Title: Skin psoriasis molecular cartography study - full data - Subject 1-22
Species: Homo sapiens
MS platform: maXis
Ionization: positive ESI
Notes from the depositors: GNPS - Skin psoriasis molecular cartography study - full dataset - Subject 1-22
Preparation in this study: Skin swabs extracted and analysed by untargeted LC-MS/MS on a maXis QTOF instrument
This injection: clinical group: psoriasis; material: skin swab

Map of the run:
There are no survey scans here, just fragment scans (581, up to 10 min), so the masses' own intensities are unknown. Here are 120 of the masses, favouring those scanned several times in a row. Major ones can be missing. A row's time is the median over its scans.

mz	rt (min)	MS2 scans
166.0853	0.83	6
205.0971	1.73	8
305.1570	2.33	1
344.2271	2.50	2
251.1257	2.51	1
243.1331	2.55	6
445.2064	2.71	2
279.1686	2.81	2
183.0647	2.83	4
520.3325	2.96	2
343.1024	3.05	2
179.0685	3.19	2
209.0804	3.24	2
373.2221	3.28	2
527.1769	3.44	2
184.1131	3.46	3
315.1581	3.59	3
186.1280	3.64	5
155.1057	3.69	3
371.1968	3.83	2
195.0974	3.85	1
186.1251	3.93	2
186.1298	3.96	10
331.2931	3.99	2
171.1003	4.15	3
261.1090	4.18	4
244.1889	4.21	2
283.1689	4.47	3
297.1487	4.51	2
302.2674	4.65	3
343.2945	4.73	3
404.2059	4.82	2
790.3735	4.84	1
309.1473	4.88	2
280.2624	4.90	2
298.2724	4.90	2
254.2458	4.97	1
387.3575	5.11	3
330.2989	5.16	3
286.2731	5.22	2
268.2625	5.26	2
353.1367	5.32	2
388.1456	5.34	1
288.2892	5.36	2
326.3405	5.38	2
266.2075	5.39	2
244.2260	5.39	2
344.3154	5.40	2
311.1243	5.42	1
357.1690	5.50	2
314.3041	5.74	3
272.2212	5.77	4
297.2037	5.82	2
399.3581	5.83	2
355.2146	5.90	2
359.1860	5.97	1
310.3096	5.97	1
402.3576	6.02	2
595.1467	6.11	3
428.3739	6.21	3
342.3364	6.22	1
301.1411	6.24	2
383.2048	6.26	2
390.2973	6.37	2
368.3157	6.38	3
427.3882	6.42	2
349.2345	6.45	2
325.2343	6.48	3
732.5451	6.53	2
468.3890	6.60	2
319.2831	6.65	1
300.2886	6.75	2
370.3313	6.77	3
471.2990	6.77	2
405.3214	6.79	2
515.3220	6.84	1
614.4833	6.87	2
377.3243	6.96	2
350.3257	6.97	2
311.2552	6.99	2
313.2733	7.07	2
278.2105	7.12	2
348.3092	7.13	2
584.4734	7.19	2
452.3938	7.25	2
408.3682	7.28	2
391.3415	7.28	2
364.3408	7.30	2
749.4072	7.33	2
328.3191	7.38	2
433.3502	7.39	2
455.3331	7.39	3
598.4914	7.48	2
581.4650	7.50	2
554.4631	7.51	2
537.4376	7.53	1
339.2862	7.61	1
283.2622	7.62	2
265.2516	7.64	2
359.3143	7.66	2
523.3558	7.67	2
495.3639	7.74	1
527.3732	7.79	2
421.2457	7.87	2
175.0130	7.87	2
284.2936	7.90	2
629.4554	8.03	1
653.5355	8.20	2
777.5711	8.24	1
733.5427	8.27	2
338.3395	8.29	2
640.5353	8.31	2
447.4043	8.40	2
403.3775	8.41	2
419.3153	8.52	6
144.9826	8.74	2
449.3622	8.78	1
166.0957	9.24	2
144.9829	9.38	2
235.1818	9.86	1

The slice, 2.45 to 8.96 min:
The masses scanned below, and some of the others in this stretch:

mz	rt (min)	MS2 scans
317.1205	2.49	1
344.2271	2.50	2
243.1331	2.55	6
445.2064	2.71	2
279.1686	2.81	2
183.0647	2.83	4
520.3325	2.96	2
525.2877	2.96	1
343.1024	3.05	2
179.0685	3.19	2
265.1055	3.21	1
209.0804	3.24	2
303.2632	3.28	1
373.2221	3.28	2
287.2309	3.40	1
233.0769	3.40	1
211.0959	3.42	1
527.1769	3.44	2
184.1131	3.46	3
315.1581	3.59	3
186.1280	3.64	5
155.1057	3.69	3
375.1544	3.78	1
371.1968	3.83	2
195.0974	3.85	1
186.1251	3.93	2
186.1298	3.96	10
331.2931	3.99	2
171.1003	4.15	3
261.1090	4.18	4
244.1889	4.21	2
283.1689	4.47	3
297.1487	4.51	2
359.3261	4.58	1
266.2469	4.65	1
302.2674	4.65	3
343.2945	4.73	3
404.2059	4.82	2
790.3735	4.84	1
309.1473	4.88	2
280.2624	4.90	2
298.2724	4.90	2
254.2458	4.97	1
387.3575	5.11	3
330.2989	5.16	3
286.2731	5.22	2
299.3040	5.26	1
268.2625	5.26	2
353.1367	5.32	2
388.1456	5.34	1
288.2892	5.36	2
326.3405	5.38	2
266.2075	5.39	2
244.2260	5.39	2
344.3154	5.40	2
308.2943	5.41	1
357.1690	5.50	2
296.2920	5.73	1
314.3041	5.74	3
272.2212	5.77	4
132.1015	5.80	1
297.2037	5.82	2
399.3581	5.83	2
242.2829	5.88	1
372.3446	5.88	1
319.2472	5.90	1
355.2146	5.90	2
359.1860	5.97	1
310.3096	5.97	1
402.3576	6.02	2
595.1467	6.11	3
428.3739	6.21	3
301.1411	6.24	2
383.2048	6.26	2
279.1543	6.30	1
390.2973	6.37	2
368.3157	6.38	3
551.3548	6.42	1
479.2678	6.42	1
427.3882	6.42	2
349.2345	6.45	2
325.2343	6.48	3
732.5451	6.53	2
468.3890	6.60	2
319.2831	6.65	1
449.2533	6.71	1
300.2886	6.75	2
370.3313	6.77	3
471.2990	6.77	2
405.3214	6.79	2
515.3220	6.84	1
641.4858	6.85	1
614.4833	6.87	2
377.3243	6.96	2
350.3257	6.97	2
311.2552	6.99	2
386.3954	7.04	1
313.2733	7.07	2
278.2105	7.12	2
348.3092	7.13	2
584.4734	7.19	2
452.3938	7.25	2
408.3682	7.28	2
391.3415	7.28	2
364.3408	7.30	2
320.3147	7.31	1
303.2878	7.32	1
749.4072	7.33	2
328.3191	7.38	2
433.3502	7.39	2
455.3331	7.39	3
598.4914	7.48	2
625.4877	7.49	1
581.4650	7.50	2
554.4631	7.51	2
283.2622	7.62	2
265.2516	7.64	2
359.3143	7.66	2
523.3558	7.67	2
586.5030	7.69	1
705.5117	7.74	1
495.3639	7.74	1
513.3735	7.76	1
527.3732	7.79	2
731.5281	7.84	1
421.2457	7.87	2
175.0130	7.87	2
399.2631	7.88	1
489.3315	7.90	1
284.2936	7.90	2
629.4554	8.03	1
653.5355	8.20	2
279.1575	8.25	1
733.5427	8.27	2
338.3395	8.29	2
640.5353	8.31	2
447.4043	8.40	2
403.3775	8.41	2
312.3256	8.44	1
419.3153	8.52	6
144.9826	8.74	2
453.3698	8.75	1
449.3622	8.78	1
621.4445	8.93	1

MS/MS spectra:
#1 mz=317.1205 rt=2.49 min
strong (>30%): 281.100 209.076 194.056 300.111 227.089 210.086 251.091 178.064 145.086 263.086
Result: Ion formula probably C14H21O8+. This scan alone may not settle the call. Some main peaks are unassigned, so the spectrum may be mixed.

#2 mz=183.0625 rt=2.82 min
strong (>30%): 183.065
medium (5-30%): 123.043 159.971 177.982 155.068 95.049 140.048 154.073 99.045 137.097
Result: Likely formula C9H10O4 ([M+H]+, ion C9H11O4+).

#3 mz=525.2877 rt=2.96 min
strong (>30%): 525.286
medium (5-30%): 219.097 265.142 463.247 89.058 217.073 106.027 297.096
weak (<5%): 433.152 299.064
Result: Ion formula C22H46NaO12+; adduct and structure open. Another ion of the same compound would help confirm this.

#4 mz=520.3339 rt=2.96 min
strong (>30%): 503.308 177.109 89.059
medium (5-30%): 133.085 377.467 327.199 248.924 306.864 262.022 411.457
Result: Likely undecaethylene glycol, OCCOCCOCCOCCOCCOCCOCCOCCOCCOCCOCCO (C22H46O12, [M+NH4]+).

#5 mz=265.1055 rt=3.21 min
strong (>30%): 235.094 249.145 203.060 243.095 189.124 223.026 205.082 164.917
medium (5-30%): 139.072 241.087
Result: Ion formula C14H17O5+; adduct and structure open. This scan alone may not settle the call.

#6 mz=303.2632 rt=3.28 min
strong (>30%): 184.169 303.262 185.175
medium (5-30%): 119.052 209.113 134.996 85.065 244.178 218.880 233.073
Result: Ion formula probably C16H35N2O3+. This scan alone may not settle the call.

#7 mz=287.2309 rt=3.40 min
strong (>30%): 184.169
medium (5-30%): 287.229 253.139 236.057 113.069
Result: Likely formula C15H30N2O3 ([M+H]+, ion C15H31N2O3+). This scan alone may not settle the call.
Peak assignments:
- 184.169 C11H22NO+

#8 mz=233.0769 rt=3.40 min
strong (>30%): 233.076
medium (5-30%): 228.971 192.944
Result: Ion formula probably C11H14NaO4+. This scan alone may not settle the call.

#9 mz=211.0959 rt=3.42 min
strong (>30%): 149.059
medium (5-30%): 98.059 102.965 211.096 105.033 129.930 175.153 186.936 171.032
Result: [M+H]+ of C11H14O4; best candidate, uncertain: 2-(2-Hydroxyethoxy)ethyl benzoate, O=C(OCCOCCO)c1ccccc1.
Candidates for C11H14O4 [M+H]+, with the chance of each:
- 2-(2-Hydroxyethoxy)ethyl benzoate, O=C(OCCOCCO)c1ccccc1: 65%
- not listed: 35%
Peak assignments:
- 105.033 C7H5O+
- 149.059 C9H9O2+
- 211.096 precursor

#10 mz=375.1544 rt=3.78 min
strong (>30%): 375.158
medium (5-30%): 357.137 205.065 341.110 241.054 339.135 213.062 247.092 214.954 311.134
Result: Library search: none. No confident formula. Precursor loses 2 H2O to 339.135.

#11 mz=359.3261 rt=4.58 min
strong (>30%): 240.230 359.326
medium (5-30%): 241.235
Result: Ion formula probably C20H43N2O3+. This scan alone may not settle the call.
Peak assignments:
- 240.230 C15H30NO+
- 359.326 precursor

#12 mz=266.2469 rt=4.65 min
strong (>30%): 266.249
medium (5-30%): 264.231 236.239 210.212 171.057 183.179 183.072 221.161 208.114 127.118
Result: Ion formula probably C17H32NO+.

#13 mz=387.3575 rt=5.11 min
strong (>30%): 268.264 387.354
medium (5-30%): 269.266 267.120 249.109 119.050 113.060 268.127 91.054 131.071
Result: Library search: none. Tentative formulas, best first: C22H47N2O3+ 0.32. Low-mass fragments fit 91.054 C7H7+.

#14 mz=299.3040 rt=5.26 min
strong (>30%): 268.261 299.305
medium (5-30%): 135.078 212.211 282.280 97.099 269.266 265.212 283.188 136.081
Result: Likely formula C18H38N2O ([M+H]+, ion C18H39N2O+).
Candidates for C18H38N2O [M+H]+, with the chance of each:
- N-[3-(methylamino)propyl]tetradecanamide, CCCCCCCCCCCCCC(=O)NCCCNC: 12%
- not listed: 88%
Peak assignments:
- 268.261 C17H34NO+
- 282.280 C18H36NO+
- 299.305 precursor

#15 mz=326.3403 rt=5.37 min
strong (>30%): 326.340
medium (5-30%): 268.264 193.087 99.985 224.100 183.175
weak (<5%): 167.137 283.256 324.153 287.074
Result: Ion formula probably C21H44NO+. This scan alone may not settle the call.

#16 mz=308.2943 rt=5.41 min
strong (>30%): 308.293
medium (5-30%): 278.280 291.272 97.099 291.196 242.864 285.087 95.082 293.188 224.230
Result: Ion formula probably C20H38NO+. May be an in-source fragment.

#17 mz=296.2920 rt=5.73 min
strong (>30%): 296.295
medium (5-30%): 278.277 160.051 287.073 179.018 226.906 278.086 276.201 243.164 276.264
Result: Ion formula probably C19H38NO+. This scan alone may not settle the call.

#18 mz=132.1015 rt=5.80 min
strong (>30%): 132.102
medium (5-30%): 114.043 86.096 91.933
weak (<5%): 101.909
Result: Likely formula C6H13NO2 ([M+H]+, ion C6H14NO2+).

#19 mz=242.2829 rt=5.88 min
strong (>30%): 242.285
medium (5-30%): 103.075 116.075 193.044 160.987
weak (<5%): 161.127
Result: Ion formula probably C16H36N+.

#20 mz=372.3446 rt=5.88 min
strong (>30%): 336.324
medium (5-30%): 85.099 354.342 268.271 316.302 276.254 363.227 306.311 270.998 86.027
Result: Ion formula probably C22H46NO3+. This scan alone may not settle the call.

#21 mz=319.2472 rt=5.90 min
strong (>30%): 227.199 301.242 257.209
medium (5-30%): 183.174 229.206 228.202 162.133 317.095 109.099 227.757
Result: Ion formula probably C17H35O5+. This scan alone may not settle the call.

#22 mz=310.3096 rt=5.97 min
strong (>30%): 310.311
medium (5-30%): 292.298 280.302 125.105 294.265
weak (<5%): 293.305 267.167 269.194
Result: Ion formula probably C20H40NO+. This scan alone may not settle the call.

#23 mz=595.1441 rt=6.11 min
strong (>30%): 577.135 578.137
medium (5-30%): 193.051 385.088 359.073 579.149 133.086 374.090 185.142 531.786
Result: Ion formula probably C30H27O13+.
Peak assignments:
- 133.086 C6H13O3+
- 193.051 C10H9O4+
- 359.073 C18H15O8+
- 577.135 C30H25O12+

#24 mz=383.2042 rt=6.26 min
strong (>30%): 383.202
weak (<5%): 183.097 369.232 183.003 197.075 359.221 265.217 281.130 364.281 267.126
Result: Ion formula probably C18H32NaO7+. This scan alone may not settle the call.

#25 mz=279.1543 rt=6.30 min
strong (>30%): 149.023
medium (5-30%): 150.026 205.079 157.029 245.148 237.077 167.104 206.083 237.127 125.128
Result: Ion formula probably C14H24NaO4+. This scan alone may not settle the call.

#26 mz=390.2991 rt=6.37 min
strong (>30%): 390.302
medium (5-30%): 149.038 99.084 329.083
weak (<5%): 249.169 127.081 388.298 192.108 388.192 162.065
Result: Ion formula probably C24H40NO3+.

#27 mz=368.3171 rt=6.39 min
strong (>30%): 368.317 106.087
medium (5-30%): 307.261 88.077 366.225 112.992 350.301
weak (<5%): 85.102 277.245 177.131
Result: A weak lead: FA 18:2 amide of diethanolamine, C22H41NO3, [M+H]+. This scan alone may not settle the call.
Peak assignments:
- 85.102 C6H13+
- 106.087 C4H12NO2+
- 307.261 C20H35O2+
- 368.317 precursor

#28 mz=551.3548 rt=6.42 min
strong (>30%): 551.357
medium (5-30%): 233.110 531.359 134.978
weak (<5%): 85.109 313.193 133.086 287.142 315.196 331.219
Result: Ion formula C29H52NaO8+; adduct and structure open. This scan alone may not settle the call.

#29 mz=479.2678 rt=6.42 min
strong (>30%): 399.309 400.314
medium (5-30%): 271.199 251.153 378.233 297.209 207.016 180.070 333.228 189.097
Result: Ion formula probably C21H44NaO8S+. This scan alone may not settle the call.

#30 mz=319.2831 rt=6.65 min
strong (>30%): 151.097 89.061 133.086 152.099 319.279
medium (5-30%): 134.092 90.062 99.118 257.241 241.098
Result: Likely formula C18H38O4 ([M+H]+, ion C18H39O4+). This scan alone may not settle the call.
Candidates for C18H38O4 [M+H]+, with the chance of each:
- Triethylene Glycol Monododecyl Ether, CCCCCCCCCCCCOCCOCCOCCO: 12%
- not listed: 88%
Peak assignments:
- 99.118 C7H15+
- 151.097 C6H15O4+

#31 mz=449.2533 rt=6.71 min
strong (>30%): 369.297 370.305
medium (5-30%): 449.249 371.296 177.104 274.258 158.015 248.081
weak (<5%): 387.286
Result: Likely 2-[2-(2-tetradecoxyethoxy)ethoxy]ethyl hydrogen sulfate, CCCCCCCCCCCCCCOCCOCCOCCOS(=O)(=O)O or a close isomer (C20H42O7S, [M+Na]+). Class: Organic sulfuric acids and derivatives. This scan alone may not settle the call.
Peak assignments:
- 369.297 C20H42NaO4+
- 449.249 precursor

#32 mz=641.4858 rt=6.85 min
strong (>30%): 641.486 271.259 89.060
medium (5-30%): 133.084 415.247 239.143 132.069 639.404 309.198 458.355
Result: Ion formula probably C33H69O11+. Another ion of the same compound would help confirm this. Some main peaks are unassigned, so the spectrum may be mixed.

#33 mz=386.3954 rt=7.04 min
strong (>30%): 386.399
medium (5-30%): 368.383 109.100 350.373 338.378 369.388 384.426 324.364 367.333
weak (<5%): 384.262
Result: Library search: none. No confident formula. Precursor loses H2O to 368.383, 2 H2O to 350.373.

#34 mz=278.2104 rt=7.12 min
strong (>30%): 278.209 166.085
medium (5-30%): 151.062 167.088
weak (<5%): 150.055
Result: Ion formula C17H28NO2+; adduct and structure open. This scan alone may not settle the call.

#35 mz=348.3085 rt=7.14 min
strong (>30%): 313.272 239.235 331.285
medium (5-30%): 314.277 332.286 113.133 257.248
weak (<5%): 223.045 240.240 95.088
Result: Probably MG 16:0, C19H38O4, as [M+NH4]+.
Peak assignments:
- 113.133 C8H17+
- 257.248 C16H33O2+
- 313.272 C19H37O3+
- 331.285 C19H39O4+

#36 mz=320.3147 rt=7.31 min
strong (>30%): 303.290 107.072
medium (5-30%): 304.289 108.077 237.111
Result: Ion formula probably C18H42NO3+.
Candidates for C18H38O3 [M+NH4]+, with the chance of each:
- 2-(2-tetradecoxyethoxy)ethanol, CCCCCCCCCCCCCCOCCOCCO: 43%
- not listed: 57%
Peak assignments:
- 303.290 C18H39O3+

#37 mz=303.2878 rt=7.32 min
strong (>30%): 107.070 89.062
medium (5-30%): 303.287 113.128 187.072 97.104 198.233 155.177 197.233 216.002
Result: Likely formula C18H38O3 ([M+H]+, ion C18H39O3+). This scan alone may not settle the call.
Candidates for C18H38O3 [M+H]+, with the chance of each:
- 2-(2-tetradecoxyethoxy)ethanol, CCCCCCCCCCCCCCOCCOCCO: 41%
- not listed: 59%
Peak assignments:
- 107.070 C4H11O3+
- 303.287 precursor

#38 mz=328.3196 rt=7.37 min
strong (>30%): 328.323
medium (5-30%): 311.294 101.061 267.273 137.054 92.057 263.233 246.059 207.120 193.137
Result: Ion formula probably C20H42NO2+.

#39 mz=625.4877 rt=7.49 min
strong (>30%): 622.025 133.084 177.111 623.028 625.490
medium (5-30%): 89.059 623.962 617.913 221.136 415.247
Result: Ion formula probably C33H69O10+. Some main peaks are unassigned, so the spectrum may be mixed.

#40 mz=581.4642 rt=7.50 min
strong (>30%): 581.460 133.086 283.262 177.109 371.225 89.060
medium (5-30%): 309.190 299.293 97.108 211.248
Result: Ion formula probably C31H65O9+.

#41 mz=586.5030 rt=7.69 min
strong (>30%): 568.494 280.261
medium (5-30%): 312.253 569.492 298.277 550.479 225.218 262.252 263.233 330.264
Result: A weak lead: Cer 34:1;O5, C34H67NO6, [M+H]+.
Peak assignments:
- 262.252 C18H32N+
- 280.261 C18H34NO+
- 312.253 C18H34NO3+
- 330.264 C18H36NO4+
- 550.479 C34H64NO4+
- 568.494 C34H66NO5+

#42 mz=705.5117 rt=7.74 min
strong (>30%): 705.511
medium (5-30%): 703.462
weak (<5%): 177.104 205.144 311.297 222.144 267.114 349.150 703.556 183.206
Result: Ion formula probably C36H74NaO11+. Another ion of the same compound would help confirm this.

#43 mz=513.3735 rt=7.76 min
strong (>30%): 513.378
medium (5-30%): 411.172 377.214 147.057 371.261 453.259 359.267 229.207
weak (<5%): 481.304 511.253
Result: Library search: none. No confident formula.

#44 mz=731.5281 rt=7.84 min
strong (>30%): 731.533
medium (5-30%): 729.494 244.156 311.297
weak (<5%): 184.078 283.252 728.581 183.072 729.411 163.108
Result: Ion formula probably C38H76NaO11+. Another ion of the same compound would help confirm this.

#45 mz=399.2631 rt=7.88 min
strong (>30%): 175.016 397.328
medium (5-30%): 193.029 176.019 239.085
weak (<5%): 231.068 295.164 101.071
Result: Ion formula probably C22H40O4P+.
Candidates for C22H39O4P [M+H]+, with the chance of each:
- bis(2-ethylhexyl) phenyl phosphate, CCCCC(CC)COP(=O)(OCC(CC)CCCC)Oc1ccccc1: 15%
- bis(6-methylheptyl) phenyl phosphate, CC(C)CCCCCOP(=O)(OCCCCCC(C)C)Oc1ccccc1: 10%
- dioctyl phenyl phosphate, CCCCCCCCOP(=O)(OCCCCCCCC)Oc1ccccc1: 6%
- not listed: 69%

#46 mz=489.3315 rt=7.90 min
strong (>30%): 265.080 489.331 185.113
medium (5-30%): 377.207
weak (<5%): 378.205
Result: Ion formula probably C31H46NaO3+. Another ion of the same compound would help confirm this.

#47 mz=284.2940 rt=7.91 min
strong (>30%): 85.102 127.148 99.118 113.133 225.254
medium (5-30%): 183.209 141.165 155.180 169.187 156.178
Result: Ion formula C18H38NO+; adduct and structure open. This scan alone may not settle the call.
Peak assignments:
- 85.102 C6H13+
- 99.118 C7H15+
- 113.133 C8H17+
- 127.148 C9H19+
- 155.180 C11H23+

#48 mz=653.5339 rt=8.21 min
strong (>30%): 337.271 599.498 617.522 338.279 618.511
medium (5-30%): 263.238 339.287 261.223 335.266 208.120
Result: Ion formula C39H73O7+; adduct and structure open. This scan alone may not settle the call.

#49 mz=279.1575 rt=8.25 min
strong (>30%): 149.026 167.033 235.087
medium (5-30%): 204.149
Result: Ion formula probably C16H23O4+. Some main peaks are unassigned, so the spectrum may be mixed.

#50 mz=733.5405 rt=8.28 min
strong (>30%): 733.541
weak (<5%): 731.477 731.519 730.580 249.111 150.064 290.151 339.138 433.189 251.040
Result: Ion formula probably C38H78NaO11+. Another ion of the same compound would help confirm this.

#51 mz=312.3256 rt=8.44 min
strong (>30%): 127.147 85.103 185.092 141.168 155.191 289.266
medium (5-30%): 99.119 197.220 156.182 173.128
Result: Ion formula probably C20H42NO+. Some main peaks are unassigned, so the spectrum may be mixed.

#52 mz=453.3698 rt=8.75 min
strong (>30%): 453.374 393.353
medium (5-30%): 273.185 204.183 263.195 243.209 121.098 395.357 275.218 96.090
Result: Ion formula C31H49O2+; adduct and structure open. This scan alone may not settle the call.

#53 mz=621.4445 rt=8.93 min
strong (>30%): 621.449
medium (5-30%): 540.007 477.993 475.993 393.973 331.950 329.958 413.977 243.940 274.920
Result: Ion formula probably C38H62NaO5+. Another ion of the same compound would help confirm this.

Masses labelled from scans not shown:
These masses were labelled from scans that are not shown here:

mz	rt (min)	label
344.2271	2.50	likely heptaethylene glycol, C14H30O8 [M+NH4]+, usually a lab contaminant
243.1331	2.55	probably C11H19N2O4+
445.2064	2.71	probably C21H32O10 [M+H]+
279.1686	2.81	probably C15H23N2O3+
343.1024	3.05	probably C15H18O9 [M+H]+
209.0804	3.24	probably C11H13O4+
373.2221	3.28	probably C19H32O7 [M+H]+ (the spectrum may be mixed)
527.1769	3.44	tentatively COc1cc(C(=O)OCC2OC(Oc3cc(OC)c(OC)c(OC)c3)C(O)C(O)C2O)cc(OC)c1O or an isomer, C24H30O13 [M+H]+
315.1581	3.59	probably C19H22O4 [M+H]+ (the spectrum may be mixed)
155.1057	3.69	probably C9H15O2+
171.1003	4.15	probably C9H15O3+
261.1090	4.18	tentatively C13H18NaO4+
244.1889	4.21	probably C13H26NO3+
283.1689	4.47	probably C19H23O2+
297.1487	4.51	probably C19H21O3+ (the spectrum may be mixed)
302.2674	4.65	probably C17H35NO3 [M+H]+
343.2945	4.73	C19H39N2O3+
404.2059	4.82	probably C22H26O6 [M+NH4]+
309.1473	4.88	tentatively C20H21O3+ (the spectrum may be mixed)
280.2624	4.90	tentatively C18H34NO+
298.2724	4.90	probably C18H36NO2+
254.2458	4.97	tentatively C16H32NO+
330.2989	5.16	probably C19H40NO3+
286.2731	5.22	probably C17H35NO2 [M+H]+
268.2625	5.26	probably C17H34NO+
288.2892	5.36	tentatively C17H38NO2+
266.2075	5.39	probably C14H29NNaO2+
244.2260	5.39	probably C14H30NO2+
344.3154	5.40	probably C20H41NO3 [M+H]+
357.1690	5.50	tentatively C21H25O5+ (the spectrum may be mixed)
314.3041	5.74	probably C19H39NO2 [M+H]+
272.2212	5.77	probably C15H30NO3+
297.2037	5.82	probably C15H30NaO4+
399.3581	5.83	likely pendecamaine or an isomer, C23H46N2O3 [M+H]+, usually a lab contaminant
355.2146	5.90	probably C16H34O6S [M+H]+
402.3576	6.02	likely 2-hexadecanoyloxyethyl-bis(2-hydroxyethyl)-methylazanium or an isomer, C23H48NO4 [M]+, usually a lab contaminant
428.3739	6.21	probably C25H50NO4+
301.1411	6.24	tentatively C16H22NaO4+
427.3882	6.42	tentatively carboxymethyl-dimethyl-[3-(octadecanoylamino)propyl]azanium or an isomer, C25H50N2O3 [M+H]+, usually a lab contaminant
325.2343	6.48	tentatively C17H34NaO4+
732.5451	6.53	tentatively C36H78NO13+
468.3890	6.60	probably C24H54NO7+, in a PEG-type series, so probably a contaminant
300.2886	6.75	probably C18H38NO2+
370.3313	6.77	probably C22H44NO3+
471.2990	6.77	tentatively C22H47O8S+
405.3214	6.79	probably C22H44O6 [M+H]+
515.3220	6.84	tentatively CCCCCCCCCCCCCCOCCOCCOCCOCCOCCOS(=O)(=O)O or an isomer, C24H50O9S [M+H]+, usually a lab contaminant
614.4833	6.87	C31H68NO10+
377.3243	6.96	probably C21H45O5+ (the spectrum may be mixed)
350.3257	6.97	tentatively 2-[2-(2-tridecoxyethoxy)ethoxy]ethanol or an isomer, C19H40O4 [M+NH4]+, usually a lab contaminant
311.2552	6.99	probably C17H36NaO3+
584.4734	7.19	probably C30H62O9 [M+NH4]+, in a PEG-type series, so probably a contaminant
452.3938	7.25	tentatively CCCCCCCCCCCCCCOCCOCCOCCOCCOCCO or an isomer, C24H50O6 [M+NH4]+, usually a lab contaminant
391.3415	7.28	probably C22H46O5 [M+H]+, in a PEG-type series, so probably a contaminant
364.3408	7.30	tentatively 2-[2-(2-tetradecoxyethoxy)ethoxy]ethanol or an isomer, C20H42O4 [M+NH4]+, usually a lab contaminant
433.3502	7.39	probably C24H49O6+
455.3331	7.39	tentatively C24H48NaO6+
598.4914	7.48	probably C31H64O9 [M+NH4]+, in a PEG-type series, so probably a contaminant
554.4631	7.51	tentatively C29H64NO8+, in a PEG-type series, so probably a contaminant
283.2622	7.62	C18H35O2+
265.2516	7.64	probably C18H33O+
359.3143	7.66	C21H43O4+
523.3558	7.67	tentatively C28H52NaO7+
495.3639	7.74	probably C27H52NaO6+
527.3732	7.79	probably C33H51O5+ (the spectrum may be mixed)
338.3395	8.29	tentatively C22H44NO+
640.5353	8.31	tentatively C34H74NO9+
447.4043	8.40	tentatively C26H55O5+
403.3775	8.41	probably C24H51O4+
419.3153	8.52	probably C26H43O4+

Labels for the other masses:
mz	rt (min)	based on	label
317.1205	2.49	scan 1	tentatively C14H21O8+ (the spectrum may be mixed)
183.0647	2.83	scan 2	probably C9H10O4 [M+H]+
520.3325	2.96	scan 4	likely undecaethylene glycol, C22H46O12 [M+NH4]+, usually a lab contaminant
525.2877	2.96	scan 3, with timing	probably [M+Na]+ of the molecule that gives 520.3325 (likely undecaethylene glycol), usually a lab contaminant
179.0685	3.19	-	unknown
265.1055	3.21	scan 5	probably C14H17O5+
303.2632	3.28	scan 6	tentatively C16H35N2O3+
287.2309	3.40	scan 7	probably C15H30N2O3 [M+H]+
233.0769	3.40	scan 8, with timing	probably [M+Na]+ of the molecule that gives 211.0959 (tentatively 2-(2-Hydroxyethoxy)ethyl benzoate), usually a lab contaminant
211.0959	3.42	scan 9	tentatively 2-(2-Hydroxyethoxy)ethyl benzoate, C11H14O4 [M+H]+, usually a lab contaminant
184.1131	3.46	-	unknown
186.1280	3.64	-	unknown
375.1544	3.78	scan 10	unknown
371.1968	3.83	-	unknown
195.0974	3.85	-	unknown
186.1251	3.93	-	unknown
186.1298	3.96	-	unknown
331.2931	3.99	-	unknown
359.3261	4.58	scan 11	tentatively C20H43N2O3+
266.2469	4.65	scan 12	tentatively C17H32NO+
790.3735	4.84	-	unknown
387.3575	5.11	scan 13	unknown
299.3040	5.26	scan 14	probably C18H38N2O [M+H]+
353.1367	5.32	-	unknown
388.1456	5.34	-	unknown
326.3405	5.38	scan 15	tentatively C21H44NO+
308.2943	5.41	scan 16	tentatively C20H38NO+
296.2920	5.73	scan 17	tentatively C19H38NO+
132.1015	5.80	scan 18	probably C6H13NO2 [M+H]+
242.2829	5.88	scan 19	tentatively C16H36N+
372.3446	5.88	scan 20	tentatively C22H46NO3+
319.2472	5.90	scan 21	tentatively C17H35O5+
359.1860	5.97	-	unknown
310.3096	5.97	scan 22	tentatively C20H40NO+
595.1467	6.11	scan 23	tentatively C30H27O13+
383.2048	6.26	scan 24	tentatively C18H32NaO7+
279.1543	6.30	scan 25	tentatively C14H24NaO4+
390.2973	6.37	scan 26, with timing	tentatively C24H40NO3+, though it may just be [M+Na]+ of the molecule that gives 368.3157 (tentatively FA 18:2 amide of diethanolamine), usually a lab contaminant
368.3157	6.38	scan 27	tentatively FA 18:2 amide of diethanolamine, C22H41NO3 [M+H]+, usually a lab contaminant
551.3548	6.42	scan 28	probably C29H52NaO8+
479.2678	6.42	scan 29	tentatively C21H44NaO8S+
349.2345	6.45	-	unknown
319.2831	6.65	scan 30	probably C18H38O4 [M+H]+
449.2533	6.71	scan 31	likely 2-[2-(2-tetradecoxyethoxy)ethoxy]ethyl hydrogen sulfate or an isomer, C20H42O7S [M+Na]+, usually a lab contaminant
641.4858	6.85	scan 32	tentatively C33H69O11+ (the spectrum may be mixed)
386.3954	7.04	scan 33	unknown
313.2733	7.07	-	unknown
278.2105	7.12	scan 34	probably C17H28NO2+
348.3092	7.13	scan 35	likely MG 16:0, C19H38O4 [M+NH4]+
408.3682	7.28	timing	probably [M+NH4]+ of the molecule that gives 391.3415 (C22H46O5), in a PEG-type series, so probably a contaminant
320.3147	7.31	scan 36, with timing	probably [M+NH4]+ of the molecule that gives 303.2878 (C18H38O3), in a PEG-type series, so probably a contaminant
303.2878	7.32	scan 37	probably C18H38O3 [M+H]+, in a PEG-type series, so probably a contaminant
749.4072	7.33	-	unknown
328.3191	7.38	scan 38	tentatively C20H42NO2+
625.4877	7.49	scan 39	tentatively C33H69O10+ (the spectrum may be mixed), in a PEG-type series, so probably a contaminant
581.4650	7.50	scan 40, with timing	probably [M+H]+ of the molecule that gives 598.4914 (C31H64O9), in a PEG-type series, so probably a contaminant
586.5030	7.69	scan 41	tentatively Cer 34:1;O5, C34H67NO6 [M+H]+
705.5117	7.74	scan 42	tentatively C36H74NaO11+
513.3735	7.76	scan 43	unknown
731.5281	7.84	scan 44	tentatively C38H76NaO11+
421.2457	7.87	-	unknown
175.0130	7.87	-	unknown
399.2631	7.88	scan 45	tentatively C22H40O4P+
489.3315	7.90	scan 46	tentatively C31H46NaO3+
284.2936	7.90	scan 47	probably C18H38NO+
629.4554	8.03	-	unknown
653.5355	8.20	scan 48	probably C39H73O7+
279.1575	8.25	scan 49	tentatively C16H23O4+ (the spectrum may be mixed)
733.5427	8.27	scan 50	tentatively C38H78NaO11+
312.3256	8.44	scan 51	tentatively C20H42NO+ (the spectrum may be mixed)
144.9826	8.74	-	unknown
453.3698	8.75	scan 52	probably C31H49O2+
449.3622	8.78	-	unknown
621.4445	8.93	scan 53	tentatively C38H62NaO5+

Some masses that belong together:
- At 2.96 min, 2 masses probably come from one molecule, likely undecaethylene glycol (C22H46O12), usually a lab contaminant: 520.3325 [M+NH4]+ and 525.2877 [M+Na]+.
- At 3.42 min, 2 masses probably come from one molecule, tentatively 2-(2-Hydroxyethoxy)ethyl benzoate (C11H14O4), usually a lab contaminant: 211.0959 [M+H]+ and 233.0769 [M+Na]+.
- At 7.28 min, 2 masses probably come from one molecule, C22H46O5, in a PEG-type series, so probably a contaminant: 391.3415 [M+H]+ and 408.3682 [M+NH4]+.
- At 7.32 min, 2 masses probably come from one molecule, C18H38O3, in a PEG-type series, so probably a contaminant: 303.2878 [M+H]+ and 320.3147 [M+NH4]+.
- At 7.48 min, 2 masses probably come from one molecule, C31H64O9, in a PEG-type series, so probably a contaminant: 598.4914 [M+NH4]+ and 581.4650 [M+H]+.